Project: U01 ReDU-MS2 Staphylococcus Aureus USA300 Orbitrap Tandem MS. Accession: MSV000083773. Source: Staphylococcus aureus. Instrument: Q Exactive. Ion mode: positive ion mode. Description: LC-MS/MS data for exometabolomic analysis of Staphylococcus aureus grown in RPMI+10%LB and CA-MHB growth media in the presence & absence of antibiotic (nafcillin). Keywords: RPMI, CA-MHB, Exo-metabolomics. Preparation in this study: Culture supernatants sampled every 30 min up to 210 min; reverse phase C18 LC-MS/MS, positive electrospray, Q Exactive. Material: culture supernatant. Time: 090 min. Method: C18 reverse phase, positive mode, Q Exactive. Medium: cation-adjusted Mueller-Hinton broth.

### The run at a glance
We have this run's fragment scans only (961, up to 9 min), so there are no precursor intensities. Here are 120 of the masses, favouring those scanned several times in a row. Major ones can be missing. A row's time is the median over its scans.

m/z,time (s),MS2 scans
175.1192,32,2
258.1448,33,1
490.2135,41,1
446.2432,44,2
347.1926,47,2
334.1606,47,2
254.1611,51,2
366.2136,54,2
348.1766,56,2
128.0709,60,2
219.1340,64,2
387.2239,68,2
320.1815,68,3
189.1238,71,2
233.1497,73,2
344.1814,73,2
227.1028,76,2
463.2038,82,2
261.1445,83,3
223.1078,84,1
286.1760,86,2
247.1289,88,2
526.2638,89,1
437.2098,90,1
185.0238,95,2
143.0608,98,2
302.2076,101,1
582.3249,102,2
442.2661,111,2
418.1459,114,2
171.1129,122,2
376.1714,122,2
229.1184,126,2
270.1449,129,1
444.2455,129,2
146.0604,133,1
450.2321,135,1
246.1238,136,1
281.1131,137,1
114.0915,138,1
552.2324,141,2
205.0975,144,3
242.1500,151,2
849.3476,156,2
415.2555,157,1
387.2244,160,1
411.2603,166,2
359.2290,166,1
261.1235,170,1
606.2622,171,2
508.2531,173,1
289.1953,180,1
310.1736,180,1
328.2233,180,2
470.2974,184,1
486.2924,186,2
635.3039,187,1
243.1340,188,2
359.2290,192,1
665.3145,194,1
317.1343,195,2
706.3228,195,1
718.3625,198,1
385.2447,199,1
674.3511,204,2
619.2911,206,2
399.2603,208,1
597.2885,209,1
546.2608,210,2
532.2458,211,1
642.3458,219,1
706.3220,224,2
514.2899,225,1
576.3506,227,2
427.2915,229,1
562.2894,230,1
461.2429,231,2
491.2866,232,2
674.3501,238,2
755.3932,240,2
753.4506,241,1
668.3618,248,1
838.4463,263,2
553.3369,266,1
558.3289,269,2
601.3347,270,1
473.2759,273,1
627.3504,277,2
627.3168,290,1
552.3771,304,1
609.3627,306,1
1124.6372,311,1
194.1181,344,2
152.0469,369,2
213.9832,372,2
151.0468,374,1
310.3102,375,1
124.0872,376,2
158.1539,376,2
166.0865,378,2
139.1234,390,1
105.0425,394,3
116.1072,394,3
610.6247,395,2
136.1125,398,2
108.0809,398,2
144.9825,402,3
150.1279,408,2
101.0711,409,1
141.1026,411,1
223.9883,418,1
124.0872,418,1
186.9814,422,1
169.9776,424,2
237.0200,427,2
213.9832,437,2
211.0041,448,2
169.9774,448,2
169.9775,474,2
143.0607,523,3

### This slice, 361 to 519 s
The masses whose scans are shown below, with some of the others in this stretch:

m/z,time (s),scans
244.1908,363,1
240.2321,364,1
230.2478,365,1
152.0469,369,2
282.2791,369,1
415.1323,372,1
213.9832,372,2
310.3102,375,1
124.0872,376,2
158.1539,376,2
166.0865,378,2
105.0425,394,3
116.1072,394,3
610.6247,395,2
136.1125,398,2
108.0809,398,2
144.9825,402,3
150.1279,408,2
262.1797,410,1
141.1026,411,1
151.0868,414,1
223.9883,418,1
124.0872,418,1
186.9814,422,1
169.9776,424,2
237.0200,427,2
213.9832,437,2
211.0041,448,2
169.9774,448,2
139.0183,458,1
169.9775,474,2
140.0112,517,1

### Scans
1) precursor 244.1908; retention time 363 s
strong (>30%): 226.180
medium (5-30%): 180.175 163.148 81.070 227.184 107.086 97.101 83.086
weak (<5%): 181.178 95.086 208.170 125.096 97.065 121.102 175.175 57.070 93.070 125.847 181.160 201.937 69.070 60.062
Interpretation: Likely formula C13H25NO3 ([M+H]+, ion C13H26NO3+). Likely class: Fatty Acyls.
Peak formulas, by exact mass: 226.180 C13H24NO2+ (loss of H2O); 208.170 C13H22NO+ (loss of 2 H2O); 180.175 C12H22N+ (loss of CH2O2 + H2O); 163.148 C12H19+; 125.096 C8H13O+; 107.086 C8H11+; 97.101 C7H13+; 95.086 C7H11+; 83.086 C6H11+; 81.070 C6H9+
Candidates for C13H25NO3 [M+H]+, with the chance of each: 13-amino-13-oxotridecanoic acid, NC(=O)CCCCCCCCCCCC(=O)O (in silico) 21%; none of these 79%

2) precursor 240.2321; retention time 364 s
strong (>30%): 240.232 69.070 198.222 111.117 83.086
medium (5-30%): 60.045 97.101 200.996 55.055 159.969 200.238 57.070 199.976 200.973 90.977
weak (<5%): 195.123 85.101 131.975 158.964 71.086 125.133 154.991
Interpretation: Composition C15H30NO+; not identified further.
Peak formulas, by exact mass: 240.232 C15H30NO+ (precursor); 198.222 C13H28N+ (loss of C2H2O); 125.133 C9H17+; 111.117 C8H15+; 97.101 C7H13+; 85.101 C6H13+; 83.086 C6H11+; 71.086 C5H11+; 69.070 C5H9+; 60.045 C2H6NO+; 57.070 C4H9+; 55.055 C4H7+

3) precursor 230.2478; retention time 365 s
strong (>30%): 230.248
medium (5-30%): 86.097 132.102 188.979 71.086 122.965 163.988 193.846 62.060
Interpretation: Likely formula C14H31NO ([M+H]+, ion C14H32NO+).
Peak formulas, by exact mass: 230.248 C14H32NO+ (precursor); 86.097 C5H12N+; 71.086 C5H11+; 62.060 C2H8NO+

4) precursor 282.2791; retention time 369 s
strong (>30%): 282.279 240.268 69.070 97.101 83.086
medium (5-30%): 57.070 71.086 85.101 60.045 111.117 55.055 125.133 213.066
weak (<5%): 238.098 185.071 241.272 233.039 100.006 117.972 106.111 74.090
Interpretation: Composition C18H36NO+; not identified further.
Peak formulas, by exact mass: 282.279 C18H36NO+ (precursor); 240.268 C16H34N+ (loss of C2H2O); 125.133 C9H17+; 111.117 C8H15+; 97.101 C7H13+; 85.101 C6H13+; 83.086 C6H11+; 71.086 C5H11+; 69.070 C5H9+; 60.045 C2H6NO+; 57.070 C4H9+; 55.055 C4H7+
Candidates, with the chance of each: N-[(E)-hexadec-2-enyl]acetamide, CCCCCCCCCCCCCC=CCNC(C)=O as [M+H]+ 44%; N-[(2S,3R)-3-hydroxyhexadecan-2-yl]acetamide, CCCCCCCCCCCCCC(O)C(C)NC(C)=O as [M+H-H2O]+ 8%; none of these 48%

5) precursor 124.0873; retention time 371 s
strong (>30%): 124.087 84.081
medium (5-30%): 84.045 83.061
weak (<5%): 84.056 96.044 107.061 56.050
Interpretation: Likely formula C6H9N3 ([M+H]+, ion C6H10N3+).
Peak formulas, by exact mass: 124.087 C6H10N3+ (precursor); 107.061 C6H7N2+ (loss of NH3); 84.081 C5H10N+ (loss of CN2); 84.056 C3H6N3+ (loss of C3H4); 83.061 C4H7N2+ (loss of C2H3N)
Candidates for C6H9N3 [M+H]+, with the chance of each: 2-amino-4,6-dimethylpyrimidine, Cc1cc(C)nc(N)n1 44%; 2,5-dimethylpyrimidin-4-amine, Cc1ncc(C)c(N)n1 7%; none of these 49%

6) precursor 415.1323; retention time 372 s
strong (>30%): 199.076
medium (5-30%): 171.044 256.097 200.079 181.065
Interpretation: [M+H]+ of C21H22N2O5S: nafcillin, CCOc1ccc2ccccc2c1C(O)=NC1C(=O)N2C1SC(C)(C)C2C(=O)O.
Peak formulas, by exact mass: 256.097 C15H14NO3+
Candidates for C21H22N2O5S [M+H]+, with the chance of each: nafcillin, CCOc1ccc2ccccc2c1C(O)=NC1C(=O)N2C1SC(C)(C)C2C(=O)O 95%; none of these 5%

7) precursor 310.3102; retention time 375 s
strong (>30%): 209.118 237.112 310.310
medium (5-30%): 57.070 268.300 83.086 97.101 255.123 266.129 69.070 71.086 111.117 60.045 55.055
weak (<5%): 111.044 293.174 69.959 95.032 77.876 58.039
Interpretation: Likely formula C20H39NO ([M+H]+, ion C20H40NO+). Some main peaks are unassigned, so the spectrum may be mixed.

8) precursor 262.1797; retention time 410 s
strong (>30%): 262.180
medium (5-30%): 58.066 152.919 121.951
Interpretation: Composition C16H24NO2+; not identified further. A better scan would help confirm this.
Peak formulas, by exact mass: 262.180 C16H24NO2+ (precursor); 58.066 C3H8N+
Candidates for C16H25NO3 [M+H-H2O]+, with the chance of each: Axomadol, COc1cccc(C2(O)CC(O)CCC2CN(C)C)c1 25%; none of these 75%

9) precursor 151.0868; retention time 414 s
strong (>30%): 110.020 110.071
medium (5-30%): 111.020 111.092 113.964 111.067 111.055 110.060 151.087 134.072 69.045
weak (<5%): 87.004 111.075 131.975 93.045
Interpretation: Tentative composition C8H11N2O+. Some main peaks are unassigned, so the spectrum may be mixed.

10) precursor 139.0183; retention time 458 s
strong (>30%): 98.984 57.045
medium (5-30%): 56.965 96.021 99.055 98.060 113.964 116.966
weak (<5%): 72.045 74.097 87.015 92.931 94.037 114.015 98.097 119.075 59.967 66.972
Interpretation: Small ions: 57.045 C2H5N2+. No confident formula. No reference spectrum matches.

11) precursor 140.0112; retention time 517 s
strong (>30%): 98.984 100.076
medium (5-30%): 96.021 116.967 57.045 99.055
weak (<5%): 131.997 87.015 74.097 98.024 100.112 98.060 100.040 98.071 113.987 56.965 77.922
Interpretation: Precursor loses CO2 to 96.021. No confident formula. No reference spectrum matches.

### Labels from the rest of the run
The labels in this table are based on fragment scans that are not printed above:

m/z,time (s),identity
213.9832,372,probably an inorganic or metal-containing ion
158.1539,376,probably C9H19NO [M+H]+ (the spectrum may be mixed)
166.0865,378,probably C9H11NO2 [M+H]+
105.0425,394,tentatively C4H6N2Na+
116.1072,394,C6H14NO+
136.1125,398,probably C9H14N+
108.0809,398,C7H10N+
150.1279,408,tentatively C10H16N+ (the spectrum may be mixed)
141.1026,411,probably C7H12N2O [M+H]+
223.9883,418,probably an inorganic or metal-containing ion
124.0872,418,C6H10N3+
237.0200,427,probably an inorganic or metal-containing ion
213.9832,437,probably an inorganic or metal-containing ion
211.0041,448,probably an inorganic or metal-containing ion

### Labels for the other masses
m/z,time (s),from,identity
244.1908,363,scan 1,probably C13H25NO3 [M+H]+
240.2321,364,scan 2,C15H30NO+
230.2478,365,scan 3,probably C14H31NO [M+H]+
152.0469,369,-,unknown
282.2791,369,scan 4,C18H36NO+
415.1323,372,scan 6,"nafcillin, C21H22N2O5S [M+H]+"
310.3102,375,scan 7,probably C20H39NO [M+H]+ (the spectrum may be mixed)
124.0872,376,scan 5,probably C6H9N3 [M+H]+
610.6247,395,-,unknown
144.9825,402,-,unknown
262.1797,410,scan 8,probably C16H24NO2+
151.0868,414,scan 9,tentatively C8H11N2O+ (the spectrum may be mixed)
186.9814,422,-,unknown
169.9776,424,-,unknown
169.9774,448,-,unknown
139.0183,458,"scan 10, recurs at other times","unknown (perhaps background, or a peak's tail)"
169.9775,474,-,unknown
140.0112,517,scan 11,unknown